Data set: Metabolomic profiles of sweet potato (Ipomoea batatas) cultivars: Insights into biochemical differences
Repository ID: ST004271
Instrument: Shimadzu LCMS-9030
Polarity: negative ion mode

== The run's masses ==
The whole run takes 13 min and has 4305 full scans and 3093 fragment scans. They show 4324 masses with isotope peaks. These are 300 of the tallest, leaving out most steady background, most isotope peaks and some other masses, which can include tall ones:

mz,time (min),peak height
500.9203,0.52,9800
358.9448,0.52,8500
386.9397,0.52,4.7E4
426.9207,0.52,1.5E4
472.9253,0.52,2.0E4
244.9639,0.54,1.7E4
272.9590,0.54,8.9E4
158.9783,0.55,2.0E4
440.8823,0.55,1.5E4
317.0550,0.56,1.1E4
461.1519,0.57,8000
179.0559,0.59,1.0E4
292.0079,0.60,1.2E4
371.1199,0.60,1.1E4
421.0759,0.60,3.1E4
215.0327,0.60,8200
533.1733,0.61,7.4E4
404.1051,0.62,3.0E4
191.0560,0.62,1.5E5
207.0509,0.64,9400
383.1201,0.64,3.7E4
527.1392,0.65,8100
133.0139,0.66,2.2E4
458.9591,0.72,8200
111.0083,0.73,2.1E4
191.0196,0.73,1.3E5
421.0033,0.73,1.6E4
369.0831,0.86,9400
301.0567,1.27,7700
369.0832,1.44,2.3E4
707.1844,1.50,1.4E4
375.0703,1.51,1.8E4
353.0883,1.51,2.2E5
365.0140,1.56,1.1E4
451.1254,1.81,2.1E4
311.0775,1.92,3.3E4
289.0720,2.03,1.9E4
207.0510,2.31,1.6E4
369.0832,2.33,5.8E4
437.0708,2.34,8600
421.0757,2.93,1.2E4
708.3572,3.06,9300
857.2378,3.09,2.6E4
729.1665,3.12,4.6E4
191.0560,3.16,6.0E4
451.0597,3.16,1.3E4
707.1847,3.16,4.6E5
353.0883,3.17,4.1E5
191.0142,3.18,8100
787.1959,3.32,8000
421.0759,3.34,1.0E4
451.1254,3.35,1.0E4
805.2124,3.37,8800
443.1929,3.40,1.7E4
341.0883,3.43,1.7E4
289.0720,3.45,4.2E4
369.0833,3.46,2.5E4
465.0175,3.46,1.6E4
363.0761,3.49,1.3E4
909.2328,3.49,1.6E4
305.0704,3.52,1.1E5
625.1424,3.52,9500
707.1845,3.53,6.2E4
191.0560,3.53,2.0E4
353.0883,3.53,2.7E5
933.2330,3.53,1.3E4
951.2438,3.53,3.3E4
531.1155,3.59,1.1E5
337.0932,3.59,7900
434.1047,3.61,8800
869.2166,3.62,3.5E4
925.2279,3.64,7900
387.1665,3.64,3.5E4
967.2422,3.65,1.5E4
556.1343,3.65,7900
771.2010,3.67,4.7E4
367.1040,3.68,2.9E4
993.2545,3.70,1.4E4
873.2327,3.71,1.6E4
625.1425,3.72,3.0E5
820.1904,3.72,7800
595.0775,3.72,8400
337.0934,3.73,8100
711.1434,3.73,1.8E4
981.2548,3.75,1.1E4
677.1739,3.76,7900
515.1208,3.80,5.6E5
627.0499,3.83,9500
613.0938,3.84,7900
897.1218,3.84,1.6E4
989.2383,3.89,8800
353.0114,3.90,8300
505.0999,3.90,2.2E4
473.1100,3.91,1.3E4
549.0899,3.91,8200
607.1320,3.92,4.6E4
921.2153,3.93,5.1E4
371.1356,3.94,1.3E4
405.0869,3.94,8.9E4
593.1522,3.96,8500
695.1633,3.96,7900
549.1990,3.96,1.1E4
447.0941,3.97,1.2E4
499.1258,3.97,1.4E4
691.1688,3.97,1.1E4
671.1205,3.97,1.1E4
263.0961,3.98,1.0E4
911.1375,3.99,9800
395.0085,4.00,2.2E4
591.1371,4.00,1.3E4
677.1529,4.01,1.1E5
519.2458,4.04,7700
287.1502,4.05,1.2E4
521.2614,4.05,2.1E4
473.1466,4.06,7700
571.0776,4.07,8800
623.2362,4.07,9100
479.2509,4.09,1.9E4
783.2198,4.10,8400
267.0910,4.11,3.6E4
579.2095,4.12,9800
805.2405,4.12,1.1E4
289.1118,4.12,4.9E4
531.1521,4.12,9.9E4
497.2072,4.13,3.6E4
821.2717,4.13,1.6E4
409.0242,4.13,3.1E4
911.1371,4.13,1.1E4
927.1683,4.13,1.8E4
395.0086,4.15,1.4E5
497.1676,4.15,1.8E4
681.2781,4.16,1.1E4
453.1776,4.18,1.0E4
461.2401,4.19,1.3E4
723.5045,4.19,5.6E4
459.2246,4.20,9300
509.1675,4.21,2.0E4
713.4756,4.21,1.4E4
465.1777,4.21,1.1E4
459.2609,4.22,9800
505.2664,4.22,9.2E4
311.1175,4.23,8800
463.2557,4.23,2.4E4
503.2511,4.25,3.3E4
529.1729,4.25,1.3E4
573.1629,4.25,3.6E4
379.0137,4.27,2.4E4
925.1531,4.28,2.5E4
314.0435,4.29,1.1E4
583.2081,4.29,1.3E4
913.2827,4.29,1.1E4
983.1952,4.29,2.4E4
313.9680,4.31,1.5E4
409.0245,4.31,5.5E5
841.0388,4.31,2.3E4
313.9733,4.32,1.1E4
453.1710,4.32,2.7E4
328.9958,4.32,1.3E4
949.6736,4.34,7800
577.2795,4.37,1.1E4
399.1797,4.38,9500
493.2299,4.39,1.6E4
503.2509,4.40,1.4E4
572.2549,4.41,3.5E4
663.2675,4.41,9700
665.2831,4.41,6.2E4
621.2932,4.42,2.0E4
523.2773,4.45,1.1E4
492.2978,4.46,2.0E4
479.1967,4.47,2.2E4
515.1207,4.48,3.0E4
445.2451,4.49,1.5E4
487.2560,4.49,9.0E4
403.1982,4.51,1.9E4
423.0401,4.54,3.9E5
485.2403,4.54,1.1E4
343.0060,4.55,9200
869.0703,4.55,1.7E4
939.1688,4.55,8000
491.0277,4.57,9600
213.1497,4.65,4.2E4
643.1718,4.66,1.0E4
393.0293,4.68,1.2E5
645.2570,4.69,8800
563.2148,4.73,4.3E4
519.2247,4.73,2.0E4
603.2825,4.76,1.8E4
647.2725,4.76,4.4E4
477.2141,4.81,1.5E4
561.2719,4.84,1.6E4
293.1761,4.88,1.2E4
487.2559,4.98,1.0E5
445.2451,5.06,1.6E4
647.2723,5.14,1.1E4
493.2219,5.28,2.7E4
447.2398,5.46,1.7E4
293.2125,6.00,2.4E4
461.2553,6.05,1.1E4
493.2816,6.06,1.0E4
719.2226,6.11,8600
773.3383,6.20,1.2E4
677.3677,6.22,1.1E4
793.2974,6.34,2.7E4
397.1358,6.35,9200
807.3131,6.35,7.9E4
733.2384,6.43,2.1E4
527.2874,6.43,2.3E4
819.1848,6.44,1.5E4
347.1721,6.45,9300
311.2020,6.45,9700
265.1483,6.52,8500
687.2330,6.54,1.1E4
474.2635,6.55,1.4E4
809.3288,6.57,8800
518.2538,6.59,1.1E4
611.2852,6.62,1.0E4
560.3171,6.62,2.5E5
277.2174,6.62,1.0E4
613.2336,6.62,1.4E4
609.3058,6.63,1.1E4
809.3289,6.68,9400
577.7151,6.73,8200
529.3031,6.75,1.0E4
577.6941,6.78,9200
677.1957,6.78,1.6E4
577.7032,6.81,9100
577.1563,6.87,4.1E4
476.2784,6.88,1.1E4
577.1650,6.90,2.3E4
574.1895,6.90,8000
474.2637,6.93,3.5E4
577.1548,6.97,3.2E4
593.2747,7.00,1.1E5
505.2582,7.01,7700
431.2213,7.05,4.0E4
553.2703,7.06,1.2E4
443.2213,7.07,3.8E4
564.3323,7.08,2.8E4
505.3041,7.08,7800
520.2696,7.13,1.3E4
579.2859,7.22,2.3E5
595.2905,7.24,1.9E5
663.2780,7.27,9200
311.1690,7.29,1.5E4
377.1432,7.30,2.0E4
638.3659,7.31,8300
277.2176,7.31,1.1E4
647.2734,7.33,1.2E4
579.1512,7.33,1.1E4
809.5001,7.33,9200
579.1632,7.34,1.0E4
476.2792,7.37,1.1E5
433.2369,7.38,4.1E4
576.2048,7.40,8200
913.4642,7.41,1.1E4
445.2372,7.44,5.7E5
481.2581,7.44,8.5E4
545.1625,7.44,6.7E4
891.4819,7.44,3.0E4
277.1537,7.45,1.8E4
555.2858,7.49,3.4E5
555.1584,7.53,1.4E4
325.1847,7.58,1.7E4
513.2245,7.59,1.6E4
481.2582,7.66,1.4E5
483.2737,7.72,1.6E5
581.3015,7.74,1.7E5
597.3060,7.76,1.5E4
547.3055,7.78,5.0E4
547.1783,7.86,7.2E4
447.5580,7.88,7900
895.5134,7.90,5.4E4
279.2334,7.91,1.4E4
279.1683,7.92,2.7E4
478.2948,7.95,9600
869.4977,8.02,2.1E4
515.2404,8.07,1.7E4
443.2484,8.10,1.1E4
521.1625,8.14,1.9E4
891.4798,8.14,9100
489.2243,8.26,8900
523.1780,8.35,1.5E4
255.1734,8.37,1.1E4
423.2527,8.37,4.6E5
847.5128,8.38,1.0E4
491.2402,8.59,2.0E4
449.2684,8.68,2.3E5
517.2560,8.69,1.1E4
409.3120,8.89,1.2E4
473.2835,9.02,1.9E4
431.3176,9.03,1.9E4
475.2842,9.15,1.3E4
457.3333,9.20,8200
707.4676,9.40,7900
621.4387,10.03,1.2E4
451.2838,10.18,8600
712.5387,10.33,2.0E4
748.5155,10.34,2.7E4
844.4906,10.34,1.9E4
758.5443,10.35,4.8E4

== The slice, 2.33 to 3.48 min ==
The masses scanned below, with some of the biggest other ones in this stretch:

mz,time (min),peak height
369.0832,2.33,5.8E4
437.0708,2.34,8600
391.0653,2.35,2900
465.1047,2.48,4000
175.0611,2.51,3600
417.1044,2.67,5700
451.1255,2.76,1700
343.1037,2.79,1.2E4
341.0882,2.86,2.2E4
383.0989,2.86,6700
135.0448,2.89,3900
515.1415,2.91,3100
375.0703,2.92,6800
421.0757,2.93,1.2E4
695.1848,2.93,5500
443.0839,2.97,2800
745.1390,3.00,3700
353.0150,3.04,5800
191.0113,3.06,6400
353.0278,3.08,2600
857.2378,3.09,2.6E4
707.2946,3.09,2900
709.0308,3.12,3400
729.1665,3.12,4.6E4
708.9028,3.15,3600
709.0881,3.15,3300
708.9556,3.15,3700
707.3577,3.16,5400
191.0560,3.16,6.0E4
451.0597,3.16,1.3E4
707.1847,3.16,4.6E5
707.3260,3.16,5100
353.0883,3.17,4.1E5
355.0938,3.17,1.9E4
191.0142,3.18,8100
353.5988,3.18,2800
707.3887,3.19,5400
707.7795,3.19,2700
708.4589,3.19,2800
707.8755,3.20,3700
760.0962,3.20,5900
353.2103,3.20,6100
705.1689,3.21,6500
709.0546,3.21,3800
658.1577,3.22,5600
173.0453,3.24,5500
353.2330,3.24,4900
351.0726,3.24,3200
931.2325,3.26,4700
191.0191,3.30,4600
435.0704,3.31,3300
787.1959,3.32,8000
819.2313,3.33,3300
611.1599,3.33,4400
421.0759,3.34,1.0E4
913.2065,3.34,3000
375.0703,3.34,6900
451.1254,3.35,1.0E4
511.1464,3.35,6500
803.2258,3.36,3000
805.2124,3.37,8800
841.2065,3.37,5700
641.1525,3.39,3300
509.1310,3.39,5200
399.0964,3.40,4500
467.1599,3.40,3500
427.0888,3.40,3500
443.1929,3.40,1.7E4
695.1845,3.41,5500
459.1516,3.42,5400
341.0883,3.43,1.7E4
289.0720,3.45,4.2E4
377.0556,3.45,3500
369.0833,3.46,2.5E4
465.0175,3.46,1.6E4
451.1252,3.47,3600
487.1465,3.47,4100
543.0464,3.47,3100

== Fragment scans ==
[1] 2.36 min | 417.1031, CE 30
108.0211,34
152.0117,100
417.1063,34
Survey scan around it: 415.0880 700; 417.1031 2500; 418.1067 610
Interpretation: Tentatively O=C(O)c1cc(OC2OCC(O)C(O)C2OC2OCC(O)(CO)C2O)ccc1O or a related isomer (C17H22O12, [M-H]-). Likely class: Organooxygen compounds.
Assigned peaks:
  417.1063 precursor
  152.0117 C7H4O4-•
  108.0211 C6H4O2-•
Ranked candidates for C17H22O12 [M-H]-:
  0.30 O=C(O)c1cc(OC2OCC(O)C(O)C2OC2OCC(O)(CO)C2O)ccc1O
  0.70 something else

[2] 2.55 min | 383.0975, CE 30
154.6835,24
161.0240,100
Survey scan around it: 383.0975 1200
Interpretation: Ion C17H19O10-, likely [M-H]- of C17H20O10; structure open. This scan alone may not settle the call.
Assigned peaks:
  161.0240 C9H5O3-

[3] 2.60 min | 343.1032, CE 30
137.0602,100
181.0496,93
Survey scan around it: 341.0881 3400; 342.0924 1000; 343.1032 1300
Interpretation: Tentative composition C15H19O9-.
Assigned peaks:
  181.0496 C9H9O4-
  137.0602 C8H9O2-

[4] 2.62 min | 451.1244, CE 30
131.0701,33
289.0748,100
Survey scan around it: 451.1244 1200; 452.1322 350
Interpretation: Ion formula C21H23O11-; adduct and structure open. This scan alone may not settle the call.

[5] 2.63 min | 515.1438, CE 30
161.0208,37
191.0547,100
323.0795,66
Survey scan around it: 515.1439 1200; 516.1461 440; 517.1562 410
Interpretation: Tentative composition C22H27O14-. This scan alone may not settle the call.

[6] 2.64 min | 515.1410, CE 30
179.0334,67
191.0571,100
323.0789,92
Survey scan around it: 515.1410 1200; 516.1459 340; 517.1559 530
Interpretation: Ion formula C22H27O14-; adduct and structure open. This scan alone may not settle the call.

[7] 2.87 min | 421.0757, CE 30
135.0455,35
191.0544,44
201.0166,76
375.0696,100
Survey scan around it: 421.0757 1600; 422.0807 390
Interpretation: Tentative composition C17H18NaO11-. This ion alone may not settle the call.
Assigned peaks:
  375.0696 C16H16NaO9-
  201.0166 C9H6NaO4-
  135.0455 C8H7O2-

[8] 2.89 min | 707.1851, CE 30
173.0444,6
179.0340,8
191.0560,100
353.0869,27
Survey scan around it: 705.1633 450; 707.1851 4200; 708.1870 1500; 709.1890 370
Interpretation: Ion formula C32H35O18-; adduct and structure open. Likely class: Organooxygen compounds.
Assigned peaks:
  353.0869 C16H17O9-
  191.0560 C7H11O6-
  179.0340 C9H7O4-
  173.0444 C7H9O5-

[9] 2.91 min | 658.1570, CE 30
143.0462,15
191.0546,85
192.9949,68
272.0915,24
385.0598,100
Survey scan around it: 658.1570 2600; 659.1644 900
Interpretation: Tentative composition C26H32N3O15S-.
Assigned peaks:
  385.0598 C16H17O9S-
  143.0462 C5H7N2O3-

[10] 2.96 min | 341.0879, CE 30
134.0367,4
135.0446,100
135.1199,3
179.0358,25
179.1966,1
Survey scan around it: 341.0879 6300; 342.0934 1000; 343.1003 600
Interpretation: Ion C15H17O9-, likely [M-H]- of C15H18O9; structure open. Likely class: Organooxygen compounds.
Assigned peaks:
  135.0446 C8H7O2-
Ranked candidates for C15H18O9 [M-H]-:
  0.10 Glucocaffeic acid, O=C(O)C=Cc1ccc(OC2OC(CO)C(O)C(O)C2O)c(O)c1
  0.10 Caffeic acid hexoside, O=C(C=Cc1ccc(O)c(O)c1)OC1OC(CO)C(O)C(O)C1O
  0.06 Caffeic acid 3-glucoside, O=C(O)C=Cc1ccc(O)c(OC2OC(CO)C(O)C(O)C2O)c1
  0.74 something else

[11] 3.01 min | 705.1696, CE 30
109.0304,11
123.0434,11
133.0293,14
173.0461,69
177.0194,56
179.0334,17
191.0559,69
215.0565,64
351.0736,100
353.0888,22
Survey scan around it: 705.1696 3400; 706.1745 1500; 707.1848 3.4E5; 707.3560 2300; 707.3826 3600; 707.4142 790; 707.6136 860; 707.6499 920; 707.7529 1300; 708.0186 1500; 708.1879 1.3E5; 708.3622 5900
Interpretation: Ion formula C32H33O18-; adduct and structure open. Likely class: Organooxygen compounds.
Assigned peaks:
  215.0565 C9H11O6-
  191.0559 C7H11O6-
  177.0194 C9H5O4-
  173.0461 C7H9O5-
  133.0293 C8H5O2-

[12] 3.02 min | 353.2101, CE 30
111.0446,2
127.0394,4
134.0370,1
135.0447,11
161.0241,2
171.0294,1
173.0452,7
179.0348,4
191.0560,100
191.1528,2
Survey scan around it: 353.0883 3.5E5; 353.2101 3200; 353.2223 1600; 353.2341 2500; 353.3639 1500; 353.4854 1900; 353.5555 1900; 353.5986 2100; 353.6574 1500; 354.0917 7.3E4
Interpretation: Formula candidates: C16H34O6P- 0.85. If right, neutral C16H35O6P, [M-H]-. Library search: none. The spectrum may be mixed.

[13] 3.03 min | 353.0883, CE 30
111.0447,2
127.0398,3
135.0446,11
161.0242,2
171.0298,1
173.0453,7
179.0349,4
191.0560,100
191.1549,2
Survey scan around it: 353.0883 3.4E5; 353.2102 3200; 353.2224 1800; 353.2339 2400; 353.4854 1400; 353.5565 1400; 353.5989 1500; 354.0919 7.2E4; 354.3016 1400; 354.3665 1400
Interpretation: C16H18O9, seen as [M-H]-. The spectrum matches Chlorogenic Acid, O=C(C=Cc1ccc(O)c(O)c1)OC1CC(O)(C(=O)O)CC(O)C1O (MSI level 2). The spectrum does not separate it from 1-Caffeoylquinic acid (O=C(C=Cc1ccc(O)c(O)c1)OC1(C(=O)O)CC(O)C(O)C(O)C1). Class: Organooxygen compounds.
Assigned peaks:
  191.0560 C7H11O6-
  173.0453 C7H9O5-
  171.0298 C7H7O5-
  161.0242 C9H5O3-
  135.0446 C8H7O2-
  127.0398 C6H7O3-
  111.0447 C6H7O2-

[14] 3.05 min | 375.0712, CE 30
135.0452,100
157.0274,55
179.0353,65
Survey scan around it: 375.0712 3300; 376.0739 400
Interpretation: Comes out with scan 7, whose fragments include this mass, so it may be a piece broken off in the ion source. From this scan alone: Likely Chlorogenic Acid, O=C(C=Cc1ccc(O)c(O)c1)OC1CC(O)(C(=O)O)CC(O)C1O (C16H18O9, [M+Na-2H]-). Likely class: Cinnamic acids and derivatives. This ion alone may not settle the call.
Assigned peaks:
  179.0353 C9H7O4- caffeate
  157.0274 C8H6NaO2-
  135.0452 C8H7O2- (piece *C=Cc1ccc(O)c(O)c1)

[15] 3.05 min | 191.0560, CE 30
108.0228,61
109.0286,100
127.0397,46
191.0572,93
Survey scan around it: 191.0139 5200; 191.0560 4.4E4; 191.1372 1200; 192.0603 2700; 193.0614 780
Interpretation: Appears at about the same time as scan 13, whose fragments include this mass, so it may be a piece broken off in the ion source. From this scan alone: Ion formula C7H11O6-; adduct and structure open.
Assigned peaks:
  191.0572 precursor
  127.0397 C6H7O3-
  109.0286 C6H5O2-

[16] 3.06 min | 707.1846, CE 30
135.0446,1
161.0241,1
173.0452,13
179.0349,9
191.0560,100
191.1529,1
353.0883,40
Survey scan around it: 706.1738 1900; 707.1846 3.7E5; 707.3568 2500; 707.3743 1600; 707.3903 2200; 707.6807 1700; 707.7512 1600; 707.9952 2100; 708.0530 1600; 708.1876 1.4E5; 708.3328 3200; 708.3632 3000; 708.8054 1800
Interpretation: Elutes with scan 13, and together they fit one molecule, C16H18O9, as [M-H]- there and [2M-H]- here. So this ion is probably C32H35O18-.
Assigned peaks:
  353.0883 C16H17O9-
  191.0560 C7H11O6-
  179.0349 C9H7O4-
  173.0452 C7H9O5-

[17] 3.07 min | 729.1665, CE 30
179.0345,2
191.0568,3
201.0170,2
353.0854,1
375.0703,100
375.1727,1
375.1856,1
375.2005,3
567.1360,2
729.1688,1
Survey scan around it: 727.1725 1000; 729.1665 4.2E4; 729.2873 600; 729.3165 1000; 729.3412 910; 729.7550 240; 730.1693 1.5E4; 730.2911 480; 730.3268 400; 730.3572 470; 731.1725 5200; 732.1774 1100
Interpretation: Comes out with scan 13, and the two masses fit one molecule, C16H18O9, as [M-H]- there and [2M+Na-2H]- here. That would make the ion C32H34NaO18-.

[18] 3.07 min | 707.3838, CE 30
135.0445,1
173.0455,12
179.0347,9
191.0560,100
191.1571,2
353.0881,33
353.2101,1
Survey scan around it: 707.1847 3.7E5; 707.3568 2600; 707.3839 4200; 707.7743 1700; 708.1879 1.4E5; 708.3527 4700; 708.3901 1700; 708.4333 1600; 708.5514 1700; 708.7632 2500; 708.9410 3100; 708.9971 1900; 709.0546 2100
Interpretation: Formula candidates: C41H55O10- 0.16. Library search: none. The spectrum may be mixed.

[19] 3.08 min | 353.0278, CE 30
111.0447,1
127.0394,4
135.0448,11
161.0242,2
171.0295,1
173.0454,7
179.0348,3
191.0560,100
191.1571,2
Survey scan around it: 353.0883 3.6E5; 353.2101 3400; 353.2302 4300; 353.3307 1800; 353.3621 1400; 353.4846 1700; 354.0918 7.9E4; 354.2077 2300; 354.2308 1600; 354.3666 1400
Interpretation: Formula candidates: C11H14O11P- 0.60. If right, neutral C11H15O11P, [M-H]-. Under C11H14O11P-: assigned ions: 191.0560 C7H11O6-, 173.0454 C7H9O5-, 135.0448 C8H7O2-. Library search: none. The spectrum may be mixed.

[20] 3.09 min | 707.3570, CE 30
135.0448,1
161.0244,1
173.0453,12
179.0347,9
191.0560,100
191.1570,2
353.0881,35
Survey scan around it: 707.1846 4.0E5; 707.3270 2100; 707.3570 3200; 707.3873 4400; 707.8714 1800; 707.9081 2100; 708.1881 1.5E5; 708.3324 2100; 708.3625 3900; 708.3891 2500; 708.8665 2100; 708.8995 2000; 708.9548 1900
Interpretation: Small ions: 173.0453 C7H9O5-. Formula: undetermined. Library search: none. The spectrum may be mixed.

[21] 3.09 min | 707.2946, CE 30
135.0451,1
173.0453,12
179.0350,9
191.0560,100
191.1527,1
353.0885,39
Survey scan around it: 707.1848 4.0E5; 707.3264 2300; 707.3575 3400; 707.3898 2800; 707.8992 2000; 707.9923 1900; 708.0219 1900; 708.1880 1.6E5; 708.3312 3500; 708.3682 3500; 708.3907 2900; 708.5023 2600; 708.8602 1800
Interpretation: Formula candidates: C35H47O15- 0.68. If right, neutral C35H48O15, [M-H]-. Under C35H47O15-: assigned ions: 353.0885 C16H17O9-, 191.0560 C7H11O6-, 179.0350 C9H7O4-, 173.0453 C7H9O5-. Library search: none. The spectrum may be mixed.

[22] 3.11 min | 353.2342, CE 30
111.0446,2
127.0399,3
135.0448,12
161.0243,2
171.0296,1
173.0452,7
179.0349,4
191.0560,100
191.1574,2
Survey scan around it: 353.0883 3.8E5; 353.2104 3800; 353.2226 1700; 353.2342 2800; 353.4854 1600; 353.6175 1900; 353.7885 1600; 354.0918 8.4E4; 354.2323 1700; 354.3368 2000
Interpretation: Ion formula C20H33O5-; adduct and structure open. Much of the strong signal is not assigned to this ion. The spectrum may be mixed.

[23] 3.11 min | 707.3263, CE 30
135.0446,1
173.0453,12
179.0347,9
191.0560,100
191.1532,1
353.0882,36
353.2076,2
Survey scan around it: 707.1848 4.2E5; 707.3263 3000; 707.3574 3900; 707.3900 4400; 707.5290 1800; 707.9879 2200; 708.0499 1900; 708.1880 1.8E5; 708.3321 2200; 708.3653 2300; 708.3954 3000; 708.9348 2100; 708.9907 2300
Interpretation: Small ions: 173.0453 C7H9O5-. Formula candidates: C31H51N2O16- 0.37. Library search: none. The spectrum may be mixed.

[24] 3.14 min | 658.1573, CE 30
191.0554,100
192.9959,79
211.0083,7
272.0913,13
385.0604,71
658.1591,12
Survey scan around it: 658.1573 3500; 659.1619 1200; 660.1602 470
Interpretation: Tentative composition C26H32N3O15S-.
Assigned peaks:
  658.1591 precursor
  211.0083 C5H7O9-
  192.9959 C9H5O3S-
  191.0554 C7H11O6-
Ranked candidates for C26H33N3O15S [M-H]-:
  0.10 NC(CCC(=O)NC(CSc1cc(C=CC(=O)OC2CC(O)(C(=O)O)CC(O)C2O)cc(O)c1O)C(=O)NCC(=O)O)C(=O)O (in silico)
  0.06 NC(CCC(=O)NC(CSc1c(C=CC(=O)OC2CC(O)(C(=O)O)CC(O)C2O)ccc(O)c1O)C(=O)NCC(=O)O)C(=O)O (in silico)
  0.84 something else

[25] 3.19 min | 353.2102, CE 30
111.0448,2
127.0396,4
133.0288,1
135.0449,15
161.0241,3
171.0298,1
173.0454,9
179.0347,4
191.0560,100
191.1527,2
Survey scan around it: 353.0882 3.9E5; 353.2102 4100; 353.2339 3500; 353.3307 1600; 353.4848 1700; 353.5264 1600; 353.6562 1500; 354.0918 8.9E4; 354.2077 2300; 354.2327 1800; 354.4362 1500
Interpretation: Formula candidates: C16H34O6P- 0.87. If right, neutral C16H35O6P, [M-H]-. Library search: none. The spectrum may be mixed.

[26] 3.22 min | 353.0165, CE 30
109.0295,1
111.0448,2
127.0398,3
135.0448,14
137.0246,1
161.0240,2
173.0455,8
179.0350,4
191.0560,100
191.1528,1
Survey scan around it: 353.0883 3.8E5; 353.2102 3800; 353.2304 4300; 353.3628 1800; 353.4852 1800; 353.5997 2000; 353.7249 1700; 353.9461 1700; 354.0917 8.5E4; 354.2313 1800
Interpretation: Formula candidates: C15H13O6S2- 0.92. If right, neutral C15H14O6S2, [M-H]-. Under C15H13O6S2-: assigned ions: 179.0350 C9H7O4-, 135.0448 C8H7O2-. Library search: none. The spectrum may be mixed.

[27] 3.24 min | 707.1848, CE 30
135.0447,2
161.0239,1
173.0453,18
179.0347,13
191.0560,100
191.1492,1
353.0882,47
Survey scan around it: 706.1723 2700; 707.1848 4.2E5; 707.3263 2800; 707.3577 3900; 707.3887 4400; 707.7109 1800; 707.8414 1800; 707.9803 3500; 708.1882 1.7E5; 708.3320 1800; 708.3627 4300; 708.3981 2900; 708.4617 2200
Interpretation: This mass peaks at the same time as that of scan 13, and together they fit one molecule, C16H18O9, as [M-H]- there and [2M-H]- here. So this ion is probably C32H35O18-.
Assigned peaks:
  353.0882 C16H17O9-
  191.0560 C7H11O6-
  179.0347 C9H7O4-
  173.0453 C7H9O5-

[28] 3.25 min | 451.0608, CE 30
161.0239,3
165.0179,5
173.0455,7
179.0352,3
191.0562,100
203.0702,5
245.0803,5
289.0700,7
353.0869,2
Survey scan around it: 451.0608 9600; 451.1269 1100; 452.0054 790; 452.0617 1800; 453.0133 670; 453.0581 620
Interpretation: Formula candidates: C14H19N4O9S2- 0.72. If right, neutral C14H20N4O9S2, [M-H]-. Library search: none.

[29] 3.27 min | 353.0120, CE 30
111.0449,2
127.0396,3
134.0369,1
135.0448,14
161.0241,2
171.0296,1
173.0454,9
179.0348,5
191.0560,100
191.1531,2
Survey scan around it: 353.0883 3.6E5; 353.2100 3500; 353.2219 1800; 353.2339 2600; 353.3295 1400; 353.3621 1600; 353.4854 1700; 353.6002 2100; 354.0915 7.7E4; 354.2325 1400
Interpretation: Formula candidates: C10H13N2O8S2- 0.33. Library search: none. The spectrum may be mixed.

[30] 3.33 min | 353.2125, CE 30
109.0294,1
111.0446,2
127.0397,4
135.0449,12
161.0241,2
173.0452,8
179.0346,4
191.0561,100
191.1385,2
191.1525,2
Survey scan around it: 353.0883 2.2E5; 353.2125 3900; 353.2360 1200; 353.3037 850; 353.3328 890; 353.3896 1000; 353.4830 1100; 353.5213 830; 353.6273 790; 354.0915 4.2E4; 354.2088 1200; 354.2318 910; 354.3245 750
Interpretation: Tentative composition C23H29O3-. This ion alone may not settle the call. Much of the strong signal is not assigned to this ion. The spectrum may be mixed.

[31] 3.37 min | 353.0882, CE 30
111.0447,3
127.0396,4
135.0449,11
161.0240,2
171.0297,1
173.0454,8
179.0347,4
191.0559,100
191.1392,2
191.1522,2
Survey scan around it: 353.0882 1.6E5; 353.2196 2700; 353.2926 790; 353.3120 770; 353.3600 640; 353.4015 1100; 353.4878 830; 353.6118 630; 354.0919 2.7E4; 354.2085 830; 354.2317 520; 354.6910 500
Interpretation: Chlorogenic Acid, C16H18O9, [M-H]-, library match (level 2). SMILES O=C(C=Cc1ccc(O)c(O)c1)OC1CC(O)(C(=O)O)CC(O)C1O No standard was run, so an isomer is possible. Compound class: Organooxygen compounds.
Assigned peaks:
  191.0559 C7H11O6- quinate
  173.0454 C7H9O5- (piece *C1CC(O)(C(=O)O)CC(O)C1O)
  171.0297 C7H7O5-
  161.0240 C9H5O3- (piece *C(=O)C=Cc1ccc(O)c(O)c1)
  135.0449 C8H7O2- (piece *C=Cc1ccc(O)c(O)c1)
  127.0396 C6H7O3-
  111.0447 C6H7O2-

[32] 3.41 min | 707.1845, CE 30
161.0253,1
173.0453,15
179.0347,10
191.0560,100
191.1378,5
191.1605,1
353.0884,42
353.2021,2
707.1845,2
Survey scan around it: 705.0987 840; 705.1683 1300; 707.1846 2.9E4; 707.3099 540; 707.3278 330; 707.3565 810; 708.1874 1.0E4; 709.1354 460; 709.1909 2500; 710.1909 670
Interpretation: This mass peaks at the same time as that of scan 13, and the two masses fit one molecule, C16H18O9, as [M-H]- there and [2M-H]- here. The ion is then C32H35O18-.
Assigned peaks:
  707.1845 precursor
  353.0884 C16H17O9-
  191.0560 C7H11O6-
  179.0347 C9H7O4-
  173.0453 C7H9O5-

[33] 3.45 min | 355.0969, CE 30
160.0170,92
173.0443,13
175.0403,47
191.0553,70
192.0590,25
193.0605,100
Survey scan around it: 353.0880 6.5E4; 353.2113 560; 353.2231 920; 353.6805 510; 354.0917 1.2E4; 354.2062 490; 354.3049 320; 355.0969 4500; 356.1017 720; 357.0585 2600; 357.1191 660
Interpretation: Tentative composition C16H17O9-. What was isolated is the M+2 isotope of that ion.

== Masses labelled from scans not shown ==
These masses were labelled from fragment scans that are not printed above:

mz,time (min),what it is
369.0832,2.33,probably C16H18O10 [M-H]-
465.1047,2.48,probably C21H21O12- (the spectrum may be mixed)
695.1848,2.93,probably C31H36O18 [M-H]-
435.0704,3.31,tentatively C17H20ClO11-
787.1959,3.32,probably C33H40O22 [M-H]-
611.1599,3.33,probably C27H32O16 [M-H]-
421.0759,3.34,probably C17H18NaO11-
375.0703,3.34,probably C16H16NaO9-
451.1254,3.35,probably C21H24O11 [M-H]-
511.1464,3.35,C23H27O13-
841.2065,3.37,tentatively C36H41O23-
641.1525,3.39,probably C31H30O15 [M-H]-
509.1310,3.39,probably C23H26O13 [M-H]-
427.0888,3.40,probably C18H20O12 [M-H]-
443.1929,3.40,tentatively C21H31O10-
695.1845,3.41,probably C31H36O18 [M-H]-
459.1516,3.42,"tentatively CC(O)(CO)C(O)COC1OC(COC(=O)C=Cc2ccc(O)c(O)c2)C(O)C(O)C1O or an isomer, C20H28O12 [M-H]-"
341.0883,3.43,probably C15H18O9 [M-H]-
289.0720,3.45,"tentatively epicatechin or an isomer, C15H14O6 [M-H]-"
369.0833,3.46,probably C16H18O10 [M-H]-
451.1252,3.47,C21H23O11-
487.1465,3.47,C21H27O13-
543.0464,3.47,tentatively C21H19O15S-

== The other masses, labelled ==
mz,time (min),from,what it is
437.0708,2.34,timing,probably [M-H+HCOONa]- of the molecule that gives 369.0832 (C16H18O10)
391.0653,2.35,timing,probably [M+Na-2H]- of the molecule that gives 369.0832 (C16H18O10)
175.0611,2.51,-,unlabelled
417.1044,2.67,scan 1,"tentatively O=C(O)c1cc(OC2OCC(O)C(O)C2OC2OCC(O)(CO)C2O)ccc1O or an isomer, C17H22O12 [M-H]-"
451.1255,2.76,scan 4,probably C21H23O11-
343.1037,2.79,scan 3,tentatively C15H19O9-
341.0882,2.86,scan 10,probably C15H18O9 [M-H]-
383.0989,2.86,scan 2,probably C17H20O10 [M-H]-
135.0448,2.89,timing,probably an in-source fragment of the molecule that gives 375.0703 (likely Chlorogenic Acid)
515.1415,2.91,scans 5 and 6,tentatively C22H27O14-
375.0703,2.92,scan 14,"likely Chlorogenic Acid, C16H18O9 [M+Na-2H]-"
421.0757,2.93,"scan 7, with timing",probably [M-H+HCOONa]- of the molecule that gives 375.0703 (likely Chlorogenic Acid)
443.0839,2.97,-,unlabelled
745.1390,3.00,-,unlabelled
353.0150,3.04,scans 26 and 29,unlabelled
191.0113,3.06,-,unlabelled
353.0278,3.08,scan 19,unlabelled
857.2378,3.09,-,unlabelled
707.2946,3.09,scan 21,unlabelled
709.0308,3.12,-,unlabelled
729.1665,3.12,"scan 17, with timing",probably [2M+Na-2H]- of the molecule that gives 353.0883 (putatively Chlorogenic Acid or an isomer)
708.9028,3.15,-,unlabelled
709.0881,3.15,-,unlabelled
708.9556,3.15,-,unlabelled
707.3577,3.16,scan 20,unlabelled
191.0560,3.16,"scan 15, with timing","C7H11O6-, probably an in-source fragment of the molecule that gives 353.0883 (putatively Chlorogenic Acid or an isomer)"
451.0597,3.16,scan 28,unlabelled
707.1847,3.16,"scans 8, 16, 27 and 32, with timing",probably [2M-H]- of the molecule that gives 353.0883 (putatively Chlorogenic Acid or an isomer)
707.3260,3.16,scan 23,unlabelled
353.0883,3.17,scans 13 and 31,"putatively Chlorogenic Acid or an isomer, C16H18O9 [M-H]-"
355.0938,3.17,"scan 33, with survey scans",probably an isotope peak of 353.0883
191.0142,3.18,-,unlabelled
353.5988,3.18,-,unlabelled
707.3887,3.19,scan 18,unlabelled
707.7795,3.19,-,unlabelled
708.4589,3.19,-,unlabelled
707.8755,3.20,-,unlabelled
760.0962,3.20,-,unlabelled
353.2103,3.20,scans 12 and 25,unlabelled
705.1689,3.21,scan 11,C32H33O18-
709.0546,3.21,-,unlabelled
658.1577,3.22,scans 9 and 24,tentatively C26H32N3O15S-
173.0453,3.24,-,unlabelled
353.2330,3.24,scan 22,probably C20H33O5- (the spectrum may be mixed)
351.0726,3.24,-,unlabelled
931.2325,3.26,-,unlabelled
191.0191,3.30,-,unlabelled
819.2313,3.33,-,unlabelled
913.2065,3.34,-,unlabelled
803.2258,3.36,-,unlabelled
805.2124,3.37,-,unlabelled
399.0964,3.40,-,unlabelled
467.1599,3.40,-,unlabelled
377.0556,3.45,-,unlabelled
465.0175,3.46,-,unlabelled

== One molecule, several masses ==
- At 2.33 min, 3 masses probably come from one molecule, C16H18O10: 369.0832 [M-H]-, 391.0653 [M+Na-2H]- and 437.0708 [M-H+HCOONa]-.
- At 2.92 min, 3 masses probably come from one molecule, likely Chlorogenic Acid (C16H18O9): 375.0703 [M+Na-2H]-, 421.0757 [M-H+HCOONa]- and 135.0448 fragment.
- At 3.17 min, 4 masses probably come from one molecule, putatively Chlorogenic Acid or an isomer (C16H18O9): 353.0883 [M-H]-, 707.1847 [2M-H]-, 729.1665 [2M+Na-2H]- and 191.0560 fragment.